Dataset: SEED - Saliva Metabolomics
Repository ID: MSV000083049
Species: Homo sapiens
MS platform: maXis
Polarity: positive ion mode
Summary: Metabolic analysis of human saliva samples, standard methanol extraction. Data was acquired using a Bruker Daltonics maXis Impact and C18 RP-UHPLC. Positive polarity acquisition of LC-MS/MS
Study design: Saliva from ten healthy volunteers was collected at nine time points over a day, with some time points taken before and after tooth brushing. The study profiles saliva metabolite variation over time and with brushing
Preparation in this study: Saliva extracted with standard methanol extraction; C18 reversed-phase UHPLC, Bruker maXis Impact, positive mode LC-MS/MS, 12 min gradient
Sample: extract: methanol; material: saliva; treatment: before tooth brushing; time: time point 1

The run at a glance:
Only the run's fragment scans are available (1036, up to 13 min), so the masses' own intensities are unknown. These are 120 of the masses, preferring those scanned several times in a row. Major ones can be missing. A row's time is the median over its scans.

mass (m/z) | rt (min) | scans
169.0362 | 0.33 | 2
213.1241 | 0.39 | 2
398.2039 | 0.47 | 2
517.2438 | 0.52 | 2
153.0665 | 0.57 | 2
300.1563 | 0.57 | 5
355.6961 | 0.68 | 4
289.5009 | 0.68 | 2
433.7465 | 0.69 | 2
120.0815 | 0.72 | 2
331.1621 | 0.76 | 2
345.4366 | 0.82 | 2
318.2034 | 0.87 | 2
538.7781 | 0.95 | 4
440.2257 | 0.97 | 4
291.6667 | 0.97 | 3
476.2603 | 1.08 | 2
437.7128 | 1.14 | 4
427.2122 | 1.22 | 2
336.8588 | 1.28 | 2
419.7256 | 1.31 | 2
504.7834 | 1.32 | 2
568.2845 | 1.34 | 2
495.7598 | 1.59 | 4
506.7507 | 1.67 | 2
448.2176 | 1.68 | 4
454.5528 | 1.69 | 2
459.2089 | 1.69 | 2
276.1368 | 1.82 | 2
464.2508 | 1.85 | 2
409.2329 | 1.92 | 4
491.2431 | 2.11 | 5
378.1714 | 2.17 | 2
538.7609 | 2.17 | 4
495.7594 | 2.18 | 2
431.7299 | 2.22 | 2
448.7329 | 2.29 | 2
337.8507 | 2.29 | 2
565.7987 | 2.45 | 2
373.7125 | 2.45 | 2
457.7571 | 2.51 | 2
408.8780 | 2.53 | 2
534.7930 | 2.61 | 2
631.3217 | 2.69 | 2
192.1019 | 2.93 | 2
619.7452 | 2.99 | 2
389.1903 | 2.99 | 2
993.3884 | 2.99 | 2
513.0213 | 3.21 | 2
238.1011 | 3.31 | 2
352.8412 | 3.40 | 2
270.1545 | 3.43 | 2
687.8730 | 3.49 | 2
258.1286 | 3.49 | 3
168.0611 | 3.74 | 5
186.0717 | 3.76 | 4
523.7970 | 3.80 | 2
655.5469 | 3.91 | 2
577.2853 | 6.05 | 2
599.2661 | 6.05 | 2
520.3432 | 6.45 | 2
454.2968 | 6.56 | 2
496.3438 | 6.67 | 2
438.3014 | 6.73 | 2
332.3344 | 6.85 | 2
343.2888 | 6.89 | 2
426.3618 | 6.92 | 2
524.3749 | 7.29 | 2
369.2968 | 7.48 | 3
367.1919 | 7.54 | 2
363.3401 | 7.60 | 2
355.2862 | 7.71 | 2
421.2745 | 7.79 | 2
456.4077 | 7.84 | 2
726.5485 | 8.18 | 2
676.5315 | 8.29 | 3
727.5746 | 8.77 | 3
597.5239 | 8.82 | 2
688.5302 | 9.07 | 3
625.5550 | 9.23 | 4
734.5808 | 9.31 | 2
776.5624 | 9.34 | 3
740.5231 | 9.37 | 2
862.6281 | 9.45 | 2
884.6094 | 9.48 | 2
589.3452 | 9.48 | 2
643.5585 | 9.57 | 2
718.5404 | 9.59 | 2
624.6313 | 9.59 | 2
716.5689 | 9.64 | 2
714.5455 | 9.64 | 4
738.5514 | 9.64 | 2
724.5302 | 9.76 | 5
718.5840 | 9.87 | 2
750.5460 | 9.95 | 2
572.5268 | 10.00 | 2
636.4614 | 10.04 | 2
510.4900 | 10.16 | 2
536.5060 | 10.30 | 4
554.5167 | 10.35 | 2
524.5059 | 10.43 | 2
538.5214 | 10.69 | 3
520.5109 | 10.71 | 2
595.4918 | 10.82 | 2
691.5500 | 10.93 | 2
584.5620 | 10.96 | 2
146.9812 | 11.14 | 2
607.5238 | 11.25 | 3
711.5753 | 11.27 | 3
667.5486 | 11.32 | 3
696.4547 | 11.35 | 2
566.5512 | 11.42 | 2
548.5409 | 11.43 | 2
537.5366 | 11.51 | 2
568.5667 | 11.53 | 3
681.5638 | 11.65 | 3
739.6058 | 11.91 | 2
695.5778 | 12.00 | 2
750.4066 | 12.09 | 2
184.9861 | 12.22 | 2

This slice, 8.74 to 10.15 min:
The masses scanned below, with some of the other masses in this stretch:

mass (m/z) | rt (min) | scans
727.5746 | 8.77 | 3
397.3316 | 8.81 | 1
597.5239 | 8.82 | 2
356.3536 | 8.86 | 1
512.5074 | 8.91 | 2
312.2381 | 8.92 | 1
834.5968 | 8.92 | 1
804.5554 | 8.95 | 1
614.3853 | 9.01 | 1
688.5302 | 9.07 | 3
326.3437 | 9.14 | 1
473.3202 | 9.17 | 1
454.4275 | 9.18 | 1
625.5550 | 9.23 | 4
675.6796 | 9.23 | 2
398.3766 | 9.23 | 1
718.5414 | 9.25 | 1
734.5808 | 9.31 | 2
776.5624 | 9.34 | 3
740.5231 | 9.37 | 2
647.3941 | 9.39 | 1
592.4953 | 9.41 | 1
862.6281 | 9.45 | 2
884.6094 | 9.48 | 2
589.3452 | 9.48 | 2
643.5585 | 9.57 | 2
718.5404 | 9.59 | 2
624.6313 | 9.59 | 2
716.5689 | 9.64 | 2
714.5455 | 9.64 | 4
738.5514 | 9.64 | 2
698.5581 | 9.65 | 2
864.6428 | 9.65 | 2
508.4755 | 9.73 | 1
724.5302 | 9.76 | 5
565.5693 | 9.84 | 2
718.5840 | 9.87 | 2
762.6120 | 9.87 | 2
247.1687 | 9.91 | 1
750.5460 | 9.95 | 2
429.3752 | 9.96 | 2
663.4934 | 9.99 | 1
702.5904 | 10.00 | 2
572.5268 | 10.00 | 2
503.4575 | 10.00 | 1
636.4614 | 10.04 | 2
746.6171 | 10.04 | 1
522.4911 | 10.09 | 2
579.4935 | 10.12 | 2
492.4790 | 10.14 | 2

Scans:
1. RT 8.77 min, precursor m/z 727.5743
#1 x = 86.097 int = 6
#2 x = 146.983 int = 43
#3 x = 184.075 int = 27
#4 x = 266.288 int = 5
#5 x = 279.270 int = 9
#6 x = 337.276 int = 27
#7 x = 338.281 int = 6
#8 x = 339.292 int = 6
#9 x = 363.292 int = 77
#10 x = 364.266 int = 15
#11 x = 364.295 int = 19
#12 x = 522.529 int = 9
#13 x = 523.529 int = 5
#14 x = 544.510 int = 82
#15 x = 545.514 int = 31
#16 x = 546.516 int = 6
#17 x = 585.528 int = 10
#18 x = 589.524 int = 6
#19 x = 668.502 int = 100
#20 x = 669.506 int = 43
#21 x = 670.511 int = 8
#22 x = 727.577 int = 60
Ion C39H81N2NaO6P+, likely [M+Na]+ of C39H81N2O6P; structure open. A better scan would help confirm this. (p = 0.77).
Peaks:
- 727.577 = precursor
- 668.502 = C36H72NNaO6P+
- 522.529 = C34H68NO2+
- 266.288 = C18H36N+
- 146.983 = C2H5NaO4P+
- 86.097 = C5H12N+

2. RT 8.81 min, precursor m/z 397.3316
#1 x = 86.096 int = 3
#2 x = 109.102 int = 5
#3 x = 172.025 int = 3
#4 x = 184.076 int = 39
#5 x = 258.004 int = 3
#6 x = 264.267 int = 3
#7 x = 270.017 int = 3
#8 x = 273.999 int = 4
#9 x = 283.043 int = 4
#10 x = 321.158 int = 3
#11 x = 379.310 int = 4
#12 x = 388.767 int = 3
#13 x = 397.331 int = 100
Tentative formulas, best first: C24H45O4+, score 0.10. By mass alone: 109.102 C8H13+, 86.096 C5H12N+.

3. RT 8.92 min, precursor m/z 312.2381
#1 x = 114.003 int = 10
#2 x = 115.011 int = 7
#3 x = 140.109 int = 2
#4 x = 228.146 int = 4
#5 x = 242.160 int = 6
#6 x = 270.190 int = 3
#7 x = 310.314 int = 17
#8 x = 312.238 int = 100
Neutral losses: C3H6 to 270.190. By mass alone: 140.109 C8H14NO+.

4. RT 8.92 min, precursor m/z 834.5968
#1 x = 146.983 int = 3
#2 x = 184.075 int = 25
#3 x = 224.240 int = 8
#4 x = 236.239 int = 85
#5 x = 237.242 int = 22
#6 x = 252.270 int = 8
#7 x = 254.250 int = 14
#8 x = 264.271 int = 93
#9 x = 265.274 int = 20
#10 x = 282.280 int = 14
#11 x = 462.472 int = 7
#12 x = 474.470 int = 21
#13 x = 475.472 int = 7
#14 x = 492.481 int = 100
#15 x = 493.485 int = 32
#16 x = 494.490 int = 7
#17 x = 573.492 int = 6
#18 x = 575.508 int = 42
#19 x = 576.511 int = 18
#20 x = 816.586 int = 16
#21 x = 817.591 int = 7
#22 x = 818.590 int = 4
Ion C44H84NO13+, likely [M+H]+ of C44H83NO13; structure open. (p = 0.97). Likely class: Sphingolipids.
Peaks:
- 816.586 = C44H82NO12+
- 575.508 = C37H67O4+
- 492.481 = C32H62NO2+
- 474.470 = C32H60NO+
- 462.472 = C31H60NO+
- 282.280 = C18H36NO+
- 264.271 = C18H34N+
- 254.250 = C16H32NO+
- 252.270 = C17H34N+
- 236.239 = C16H30N+
- 224.240 = C15H30N+

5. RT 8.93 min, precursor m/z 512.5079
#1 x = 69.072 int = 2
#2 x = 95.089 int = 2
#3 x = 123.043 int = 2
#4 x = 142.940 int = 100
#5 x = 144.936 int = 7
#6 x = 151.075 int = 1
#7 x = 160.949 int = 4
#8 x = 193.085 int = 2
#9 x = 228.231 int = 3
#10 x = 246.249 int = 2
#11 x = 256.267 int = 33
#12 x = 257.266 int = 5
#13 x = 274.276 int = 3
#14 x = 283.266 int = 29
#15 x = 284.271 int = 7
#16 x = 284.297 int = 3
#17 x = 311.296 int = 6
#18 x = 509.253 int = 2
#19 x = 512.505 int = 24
The ion is C32H66NO3+. A better scan would help confirm this. Some main peaks are unassigned, so the spectrum may be mixed.

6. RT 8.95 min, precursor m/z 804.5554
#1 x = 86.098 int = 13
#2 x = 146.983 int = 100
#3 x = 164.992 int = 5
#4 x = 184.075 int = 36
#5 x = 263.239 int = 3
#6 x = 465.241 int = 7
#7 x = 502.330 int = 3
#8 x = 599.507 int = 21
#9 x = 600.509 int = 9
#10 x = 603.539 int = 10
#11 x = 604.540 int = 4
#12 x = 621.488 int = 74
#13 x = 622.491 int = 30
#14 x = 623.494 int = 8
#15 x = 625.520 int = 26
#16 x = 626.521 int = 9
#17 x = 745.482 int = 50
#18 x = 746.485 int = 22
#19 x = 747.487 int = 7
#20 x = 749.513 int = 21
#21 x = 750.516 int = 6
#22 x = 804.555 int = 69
Ion C44H80NNaO8P+, likely [M+Na]+ of C44H80NO8P; structure open. (p = 0.81). Likely class: Glycerophospholipids.
Peaks:
- 745.482 = C41H71NaO8P+
- 164.992 = C2H7NaO5P+
- 146.983 = C2H5NaO4P+
- 86.098 = C5H12N+

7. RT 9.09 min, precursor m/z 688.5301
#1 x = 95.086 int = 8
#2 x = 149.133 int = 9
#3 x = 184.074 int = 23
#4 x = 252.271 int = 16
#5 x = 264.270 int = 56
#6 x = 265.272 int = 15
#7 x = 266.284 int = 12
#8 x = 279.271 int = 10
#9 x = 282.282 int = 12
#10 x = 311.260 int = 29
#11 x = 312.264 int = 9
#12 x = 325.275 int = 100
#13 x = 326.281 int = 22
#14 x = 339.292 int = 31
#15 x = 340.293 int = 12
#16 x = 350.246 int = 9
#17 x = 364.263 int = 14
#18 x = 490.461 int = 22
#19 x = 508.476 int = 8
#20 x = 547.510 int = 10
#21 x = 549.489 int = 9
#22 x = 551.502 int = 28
The ion is C38H75NO7P+. (p = 0.93). Likely class: Glycerophospholipids.
Peaks:
- 549.489 = C35H65O4+
- 547.510 = C36H67O3+
- 508.476 = C32H62NO3+
- 350.246 = C17H37NO4P+
- 339.292 = C21H39O3+
- 325.275 = C20H37O3+
- 311.260 = C19H35O3+
- 282.282 = C18H36NO+
- 279.271 = C19H35O+
- 266.284 = C18H36N+
- 264.270 = C18H34N+
- 252.271 = C17H34N+
- 184.074 = C5H15NO4P+
- 149.133 = C11H17+
- 95.086 = C7H11+

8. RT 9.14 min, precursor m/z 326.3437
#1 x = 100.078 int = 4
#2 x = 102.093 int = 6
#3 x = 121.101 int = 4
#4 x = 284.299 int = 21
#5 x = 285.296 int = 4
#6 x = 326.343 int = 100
The ion is C21H44NO+. (p = 0.98).
Peaks:
- 326.343 = precursor
- 284.299 = C18H38NO+
- 121.101 = C9H13+
- 102.093 = C5H12NO+
- 100.078 = C5H10NO+
Chance of each structure:
- N-propan-2-yloctadecanamide, CCCCCCCCCCCCCCCCCC(=O)NC(C)C as [M+H]+, p=0.12
- 16-methyl-N-propan-2-ylheptadecanamide, CC(C)CCCCCCCCCCCCCCC(=O)NC(C)C as [M+H]+, p=0.09
- 4-hexadecyl-4-methylmorpholin-4-ium, CCCCCCCCCCCCCCCC[N+]1(C)CCOCC1 as [M]+, p=0.08
- N-propyloctadecanamide, CCCCCCCCCCCCCCCCCC(=O)NCCC as [M+H]+, p=0.08
- 16-methyl-N-propylheptadecanamide, CCCNC(=O)CCCCCCCCCCCCCCC(C)C as [M+H]+, p=0.06
- not listed, p=0.57

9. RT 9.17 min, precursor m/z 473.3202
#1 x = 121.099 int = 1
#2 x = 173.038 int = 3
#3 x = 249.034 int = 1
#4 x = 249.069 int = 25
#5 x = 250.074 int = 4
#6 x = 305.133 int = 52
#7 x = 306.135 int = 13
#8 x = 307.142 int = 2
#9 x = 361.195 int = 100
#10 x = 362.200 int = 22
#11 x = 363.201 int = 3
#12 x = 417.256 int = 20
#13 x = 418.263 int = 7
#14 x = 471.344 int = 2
Ion C29H46O3P+, likely [M+H]+ of C29H45O3P; structure open. (p = 0.94). Likely class: Benzene and substituted derivatives.
Peaks:
- 417.256 = C25H38O3P+
- 361.195 = C21H30O3P+
- 305.133 = C17H22O3P+
- 249.069 = C13H14O3P+
Chance of each structure for C29H45O3P [M+H]+:
- CC(C)(C)c1ccc(OP(C)(=O)Oc2ccc(C(C)(C)C)cc2C(C)(C)C)c(C(C)(C)C)c1, p=0.25
- bis(2,4-ditert-butylphenyl) methyl phosphite, COP(Oc1ccc(C(C)(C)C)cc1C(C)(C)C)Oc1ccc(C(C)(C)C)cc1C(C)(C)C, p=0.14
- Cc1cc(C(C)(C)C)c(OP(O)Oc2ccc(C(C)(C)C)cc2C(C)(C)C)c(C(C)(C)C)c1, p=0.11
- not listed, p=0.50

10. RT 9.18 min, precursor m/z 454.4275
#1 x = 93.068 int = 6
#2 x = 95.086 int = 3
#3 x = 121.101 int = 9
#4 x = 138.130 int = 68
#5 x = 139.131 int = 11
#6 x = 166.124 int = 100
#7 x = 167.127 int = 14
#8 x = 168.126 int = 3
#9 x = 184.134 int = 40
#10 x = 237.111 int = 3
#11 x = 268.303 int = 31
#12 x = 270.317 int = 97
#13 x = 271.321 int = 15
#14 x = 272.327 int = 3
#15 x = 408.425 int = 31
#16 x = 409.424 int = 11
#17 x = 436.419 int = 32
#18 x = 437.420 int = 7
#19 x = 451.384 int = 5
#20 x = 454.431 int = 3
Tentatively 10-(octadecylamino)-10-oxodecanoic acid, CCCCCCCCCCCCCCCCCCNC(=O)CCCCCCCCC(=O)O or a related isomer (C28H55NO3, [M+H]+). (p = 0.69). Likely class: Fatty Acyls.
Peaks:
- 454.431 = precursor
- 436.419 = C28H54NO2+
- 408.425 = C27H54NO+
- 270.317 = C18H40N+
- 268.303 = C18H38N+
- 184.134 = C10H18NO2+
- 166.124 = C10H16NO+
- 138.130 = C9H16N+
- 121.101 = C9H13+

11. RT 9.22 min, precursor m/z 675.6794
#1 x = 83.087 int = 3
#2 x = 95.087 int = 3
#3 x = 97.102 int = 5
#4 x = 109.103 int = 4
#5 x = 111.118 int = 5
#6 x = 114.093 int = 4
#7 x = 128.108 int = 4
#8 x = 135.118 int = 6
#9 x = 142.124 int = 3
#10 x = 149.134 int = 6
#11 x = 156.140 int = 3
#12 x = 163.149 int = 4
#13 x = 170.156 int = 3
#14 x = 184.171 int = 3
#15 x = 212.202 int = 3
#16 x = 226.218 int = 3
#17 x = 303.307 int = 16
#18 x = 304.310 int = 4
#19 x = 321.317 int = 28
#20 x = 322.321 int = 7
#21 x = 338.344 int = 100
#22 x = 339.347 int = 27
The ion is C44H87N2O2+. (p = 0.99). Likely class: Fatty Acyls.
Peaks:
- 338.344 = C22H44NO+
- 321.317 = C22H41O+
- 303.307 = C22H39+
- 149.134 = C11H17+
- 135.118 = C10H15+
- 128.108 = C7H14NO+
- 111.118 = C8H15+
- 97.102 = C7H13+

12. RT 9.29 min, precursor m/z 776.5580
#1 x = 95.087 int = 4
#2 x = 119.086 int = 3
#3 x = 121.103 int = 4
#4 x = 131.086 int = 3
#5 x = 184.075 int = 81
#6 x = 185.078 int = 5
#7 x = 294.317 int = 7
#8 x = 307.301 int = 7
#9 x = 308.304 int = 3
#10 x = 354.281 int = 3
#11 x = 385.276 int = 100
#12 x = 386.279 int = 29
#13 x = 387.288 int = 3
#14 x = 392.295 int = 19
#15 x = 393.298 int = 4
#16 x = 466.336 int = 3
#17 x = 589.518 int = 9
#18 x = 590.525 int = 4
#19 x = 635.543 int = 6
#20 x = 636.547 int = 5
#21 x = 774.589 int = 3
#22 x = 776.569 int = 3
The ion is C45H79NO7P+. (p = 1.00). Likely class: Glycerophospholipids.
Peaks:
- 776.569 = precursor
- 307.301 = C21H39O+
- 294.317 = C20H40N+
- 184.075 = C5H15NO4P+

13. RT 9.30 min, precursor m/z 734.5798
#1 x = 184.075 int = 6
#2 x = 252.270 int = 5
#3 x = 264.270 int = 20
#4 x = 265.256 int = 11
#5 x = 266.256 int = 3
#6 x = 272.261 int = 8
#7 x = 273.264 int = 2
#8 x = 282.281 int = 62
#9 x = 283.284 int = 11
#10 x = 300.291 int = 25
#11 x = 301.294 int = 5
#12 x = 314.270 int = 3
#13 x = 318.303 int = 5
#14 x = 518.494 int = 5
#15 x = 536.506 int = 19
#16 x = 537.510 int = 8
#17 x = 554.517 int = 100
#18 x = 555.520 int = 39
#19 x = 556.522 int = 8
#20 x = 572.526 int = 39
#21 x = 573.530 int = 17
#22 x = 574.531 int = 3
Ion C40H80NO10+, likely [M+H]+ of C40H79NO10; structure open. (p = 0.97). Likely class: Sphingolipids.
Peaks:
- 572.526 = C34H70NO5+
- 554.517 = C34H68NO4+
- 536.506 = C34H66NO3+
- 318.303 = C18H40NO3+
- 300.291 = C18H38NO2+
- 282.281 = C18H36NO+
- 272.261 = C16H34NO2+
- 265.256 = C18H33O+
- 264.270 = C18H34N+
- 252.270 = C17H34N+

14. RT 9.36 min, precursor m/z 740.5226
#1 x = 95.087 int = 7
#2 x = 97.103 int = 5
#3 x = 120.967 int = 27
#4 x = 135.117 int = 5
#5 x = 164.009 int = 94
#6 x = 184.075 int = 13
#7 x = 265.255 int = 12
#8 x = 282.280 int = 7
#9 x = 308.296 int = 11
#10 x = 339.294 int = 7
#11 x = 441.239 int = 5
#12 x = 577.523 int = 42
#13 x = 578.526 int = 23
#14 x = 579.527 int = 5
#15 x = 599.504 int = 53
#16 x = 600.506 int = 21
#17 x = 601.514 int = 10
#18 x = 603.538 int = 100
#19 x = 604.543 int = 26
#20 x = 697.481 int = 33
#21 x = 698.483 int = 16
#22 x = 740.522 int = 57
Ion formula probably C39H76NNaO8P+. (p = 0.79). Likely class: Glycerophospholipids. A better scan would help confirm this.
Peaks:
- 740.522 = precursor
- 697.481 = C37H71NaO8P+
- 603.538 = C37H72NaO4+
- 599.504 = C37H68NaO4+
- 441.239 = C21H39NaO6P+
- 339.294 = C21H39O3+
- 282.280 = C18H36NO+
- 265.255 = C18H33O+
- 164.009 = C2H8NNaO4P+
- 135.117 = C10H15+
- 97.103 = C7H13+
- 95.087 = C7H11+

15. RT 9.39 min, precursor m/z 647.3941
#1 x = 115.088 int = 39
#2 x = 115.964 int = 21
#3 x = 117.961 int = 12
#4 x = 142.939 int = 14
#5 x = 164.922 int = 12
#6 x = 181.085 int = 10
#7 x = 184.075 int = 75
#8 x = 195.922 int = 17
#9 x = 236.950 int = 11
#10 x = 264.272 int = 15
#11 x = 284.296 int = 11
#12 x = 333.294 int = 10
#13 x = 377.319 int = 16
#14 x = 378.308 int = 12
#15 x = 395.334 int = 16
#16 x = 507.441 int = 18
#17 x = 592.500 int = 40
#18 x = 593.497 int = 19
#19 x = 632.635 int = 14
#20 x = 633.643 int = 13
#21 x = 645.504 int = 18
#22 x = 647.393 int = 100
By mass alone: 115.088 C5H11N2O+.

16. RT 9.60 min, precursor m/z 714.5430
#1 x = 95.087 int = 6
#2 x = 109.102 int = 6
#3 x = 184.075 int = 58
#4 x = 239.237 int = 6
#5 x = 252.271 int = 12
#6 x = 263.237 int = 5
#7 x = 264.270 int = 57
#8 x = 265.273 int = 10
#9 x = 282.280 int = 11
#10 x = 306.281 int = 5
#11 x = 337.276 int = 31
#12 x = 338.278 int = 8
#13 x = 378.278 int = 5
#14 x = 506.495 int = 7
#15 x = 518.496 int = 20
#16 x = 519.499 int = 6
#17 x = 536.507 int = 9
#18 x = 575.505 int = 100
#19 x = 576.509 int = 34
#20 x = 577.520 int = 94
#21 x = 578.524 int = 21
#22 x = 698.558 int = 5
Ion C40H77NO7P+, likely [M+H]+ of C40H76NO7P; structure open. (p = 0.78). Likely class: Glycerophospholipids.
Peaks:
- 577.520 = C37H69O4+
- 575.505 = C37H67O4+
- 536.507 = C34H66NO3+
- 518.496 = C34H64NO2+
- 506.495 = C33H64NO2+
- 378.278 = C19H41NO4P+
- 337.276 = C21H37O3+
- 306.281 = C20H36NO+
- 282.280 = C18H36NO+
- 264.270 = C18H34N+
- 263.237 = C18H31O+
- 252.271 = C17H34N+
- 239.237 = C16H31O+
- 184.075 = C5H15NO4P+
- 109.102 = C8H13+
- 95.087 = C7H11+

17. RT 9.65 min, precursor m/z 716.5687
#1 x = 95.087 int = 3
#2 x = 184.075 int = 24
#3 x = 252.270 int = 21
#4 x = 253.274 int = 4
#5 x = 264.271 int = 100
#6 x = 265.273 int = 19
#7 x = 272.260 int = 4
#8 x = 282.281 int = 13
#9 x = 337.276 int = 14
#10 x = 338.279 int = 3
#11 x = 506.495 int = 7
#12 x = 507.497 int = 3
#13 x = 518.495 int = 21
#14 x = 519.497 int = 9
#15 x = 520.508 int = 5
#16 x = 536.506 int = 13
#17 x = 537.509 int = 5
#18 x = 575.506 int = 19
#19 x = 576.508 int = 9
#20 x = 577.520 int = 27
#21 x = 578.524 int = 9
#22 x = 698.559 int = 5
Level 3: C40H77NO9 | [M+H]+ | HexCer 34:1;O3 or isomer. Only the total of carbons and double bonds is known. Compound class: hexosylceramide.
Peaks:
- 698.559 = C40H76NO8+
- 536.506 = C34H66NO3+
- 506.495 = C33H64NO2+
- 282.281 = C18H36NO+
- 272.260 = C16H34NO2+
- 264.271 = C18H34N+
- 252.270 = C17H34N+

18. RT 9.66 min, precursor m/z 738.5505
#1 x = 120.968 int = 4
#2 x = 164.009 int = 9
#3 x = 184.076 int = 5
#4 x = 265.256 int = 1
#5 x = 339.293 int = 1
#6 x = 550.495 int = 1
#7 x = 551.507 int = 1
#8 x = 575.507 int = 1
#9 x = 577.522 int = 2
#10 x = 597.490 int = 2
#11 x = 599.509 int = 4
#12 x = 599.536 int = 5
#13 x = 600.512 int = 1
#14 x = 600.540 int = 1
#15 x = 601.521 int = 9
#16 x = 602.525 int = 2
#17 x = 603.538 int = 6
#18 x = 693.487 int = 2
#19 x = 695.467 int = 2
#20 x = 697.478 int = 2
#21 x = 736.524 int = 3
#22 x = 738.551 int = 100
Comes out with scan 17, and the two masses fit one molecule, C40H77NO9, as [M+H]+ there and [M+Na]+ here. Without that clue: [M+H]+ of PC O-34:5, C42H76NO7P (rule-based lipid annotation). Only the total of carbons and double bonds is known.
Peaks:
- 738.551 = precursor
- 693.487 = C40H70O7P+
- 603.538 = C39H71O4+
- 601.521 = C39H69O4+
- 599.509 = C39H67O4+
- 577.522 = C37H69O4+
- 575.507 = C37H67O4+
- 551.507 = C35H67O4+
- 339.293 = C21H39O3+
- 265.256 = C18H33O+

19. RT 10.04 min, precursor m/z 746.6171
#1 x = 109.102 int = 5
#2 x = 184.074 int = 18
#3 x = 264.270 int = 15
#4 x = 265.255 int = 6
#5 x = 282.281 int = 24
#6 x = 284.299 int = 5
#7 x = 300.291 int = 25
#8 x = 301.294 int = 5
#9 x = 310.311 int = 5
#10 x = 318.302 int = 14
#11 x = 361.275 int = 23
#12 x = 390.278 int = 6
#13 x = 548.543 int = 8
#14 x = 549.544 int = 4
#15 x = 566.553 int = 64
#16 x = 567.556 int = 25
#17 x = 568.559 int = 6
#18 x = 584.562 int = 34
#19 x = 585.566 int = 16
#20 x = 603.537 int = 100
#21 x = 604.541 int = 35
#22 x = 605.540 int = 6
A weak lead: HexCer 36:0;O3, C42H83NO9, [M+H]+. (p = 0.60).
Peaks:
- 603.537 = C39H71O4+
- 584.562 = C36H74NO4+
- 566.553 = C36H72NO3+
- 549.544 = C40H69+
- 548.543 = C36H70NO2+
- 361.275 = C23H37O3+
- 318.302 = C18H40NO3+
- 310.311 = C20H40NO+
- 300.291 = C18H38NO2+
- 284.299 = C18H38NO+
- 282.281 = C18H36NO+
- 265.255 = C18H33O+
- 264.270 = C18H34N+
- 109.102 = C8H13+

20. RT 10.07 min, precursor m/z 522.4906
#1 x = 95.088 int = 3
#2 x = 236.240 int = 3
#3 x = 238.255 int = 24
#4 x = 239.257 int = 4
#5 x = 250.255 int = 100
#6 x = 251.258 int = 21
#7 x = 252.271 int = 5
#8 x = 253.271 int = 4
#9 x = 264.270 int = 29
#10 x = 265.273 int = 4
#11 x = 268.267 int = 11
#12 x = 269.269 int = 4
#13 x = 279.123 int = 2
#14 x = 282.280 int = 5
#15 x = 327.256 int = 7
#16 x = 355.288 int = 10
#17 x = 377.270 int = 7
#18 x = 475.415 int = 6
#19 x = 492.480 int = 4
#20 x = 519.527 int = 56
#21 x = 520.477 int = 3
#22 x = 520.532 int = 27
Ion formula probably C33H64NO3+. Another ion of the same compound would help confirm this. (p = 0.82).
Peaks:
- 492.480 = C32H62NO2+
- 282.280 = C18H36NO+
- 268.267 = C17H34NO+
- 264.270 = C18H34N+
- 252.271 = C17H34N+
- 250.255 = C17H32N+
- 238.255 = C16H32N+

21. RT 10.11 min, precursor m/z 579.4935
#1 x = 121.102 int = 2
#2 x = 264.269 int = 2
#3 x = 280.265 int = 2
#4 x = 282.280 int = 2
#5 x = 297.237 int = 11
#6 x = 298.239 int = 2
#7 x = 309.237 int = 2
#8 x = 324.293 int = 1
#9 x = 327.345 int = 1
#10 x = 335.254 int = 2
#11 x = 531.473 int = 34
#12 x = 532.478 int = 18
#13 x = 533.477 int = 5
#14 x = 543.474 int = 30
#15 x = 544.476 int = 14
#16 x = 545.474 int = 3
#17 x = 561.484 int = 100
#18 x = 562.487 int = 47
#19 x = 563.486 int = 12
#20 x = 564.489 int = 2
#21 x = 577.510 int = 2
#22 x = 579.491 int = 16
Tentative formulas, best first: C38H63N2O2+, score 0.89. If right, neutral C38H62N2O2, [M+H]+. If C38H63N2O2+: fragment formulas: 561.484 C38H61N2O+, 543.474 C38H59N2+, 531.473 C37H59N2+, 297.237 C20H29N2+. Neutral losses: H2O to 561.484, 2 H2O to 543.474.

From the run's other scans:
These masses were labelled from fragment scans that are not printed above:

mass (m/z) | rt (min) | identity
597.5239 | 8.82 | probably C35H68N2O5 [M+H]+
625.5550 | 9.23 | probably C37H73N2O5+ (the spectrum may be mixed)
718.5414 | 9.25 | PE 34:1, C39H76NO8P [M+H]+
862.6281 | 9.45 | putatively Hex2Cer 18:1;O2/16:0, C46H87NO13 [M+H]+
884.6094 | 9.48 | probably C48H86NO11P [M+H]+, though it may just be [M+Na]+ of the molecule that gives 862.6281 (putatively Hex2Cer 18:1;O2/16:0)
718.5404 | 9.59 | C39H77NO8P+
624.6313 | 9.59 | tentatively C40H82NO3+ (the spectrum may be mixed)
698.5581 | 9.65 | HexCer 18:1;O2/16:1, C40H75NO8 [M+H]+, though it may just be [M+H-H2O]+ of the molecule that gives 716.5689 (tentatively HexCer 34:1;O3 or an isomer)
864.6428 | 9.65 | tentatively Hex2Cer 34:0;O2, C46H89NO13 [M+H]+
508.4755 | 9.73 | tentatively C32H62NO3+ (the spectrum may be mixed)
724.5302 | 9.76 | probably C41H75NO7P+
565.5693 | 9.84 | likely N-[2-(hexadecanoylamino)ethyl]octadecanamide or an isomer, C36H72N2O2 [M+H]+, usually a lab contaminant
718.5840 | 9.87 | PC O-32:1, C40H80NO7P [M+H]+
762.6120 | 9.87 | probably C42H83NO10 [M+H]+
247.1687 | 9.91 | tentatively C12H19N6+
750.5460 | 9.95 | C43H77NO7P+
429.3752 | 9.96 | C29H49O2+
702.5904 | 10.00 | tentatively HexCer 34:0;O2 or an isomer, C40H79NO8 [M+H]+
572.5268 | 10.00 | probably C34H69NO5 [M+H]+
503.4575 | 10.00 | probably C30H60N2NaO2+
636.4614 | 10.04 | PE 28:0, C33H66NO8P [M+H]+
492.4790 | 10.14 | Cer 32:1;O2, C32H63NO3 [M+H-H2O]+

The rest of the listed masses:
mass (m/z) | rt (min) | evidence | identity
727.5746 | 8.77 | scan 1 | probably C39H81N2O6P [M+Na]+
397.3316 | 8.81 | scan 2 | unassigned
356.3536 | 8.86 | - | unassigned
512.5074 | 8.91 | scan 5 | probably C32H66NO3+ (the spectrum may be mixed)
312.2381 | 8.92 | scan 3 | unassigned
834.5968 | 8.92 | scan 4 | probably C44H83NO13 [M+H]+
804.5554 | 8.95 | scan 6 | probably C44H80NO8P [M+Na]+
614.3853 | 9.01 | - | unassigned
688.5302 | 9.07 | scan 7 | C38H75NO7P+
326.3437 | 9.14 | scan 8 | C21H44NO+
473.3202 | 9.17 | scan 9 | probably C29H45O3P [M+H]+
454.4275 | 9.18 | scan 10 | tentatively 10-(octadecylamino)-10-oxodecanoic acid or an isomer, C28H55NO3 [M+H]+, usually a lab contaminant
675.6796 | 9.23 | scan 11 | C44H87N2O2+
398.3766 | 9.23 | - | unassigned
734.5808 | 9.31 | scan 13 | probably C40H79NO10 [M+H]+
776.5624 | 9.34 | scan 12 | C45H79NO7P+
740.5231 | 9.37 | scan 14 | tentatively C39H76NNaO8P+
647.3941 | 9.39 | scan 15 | unassigned
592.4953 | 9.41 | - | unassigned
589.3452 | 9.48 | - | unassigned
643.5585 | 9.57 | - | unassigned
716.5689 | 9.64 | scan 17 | tentatively HexCer 34:1;O3 or an isomer, C40H77NO9 [M+H]+
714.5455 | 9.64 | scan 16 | probably C40H76NO7P [M+H]+
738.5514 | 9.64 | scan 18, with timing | PC O-34:5, C42H76NO7P [M+H]+, though it may just be [M+Na]+ of the molecule that gives 716.5689 (tentatively HexCer 34:1;O3 or an isomer)
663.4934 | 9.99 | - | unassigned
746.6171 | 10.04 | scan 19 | tentatively HexCer 36:0;O3, C42H83NO9 [M+H]+
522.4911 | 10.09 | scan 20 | tentatively C33H64NO3+
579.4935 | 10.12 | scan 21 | unassigned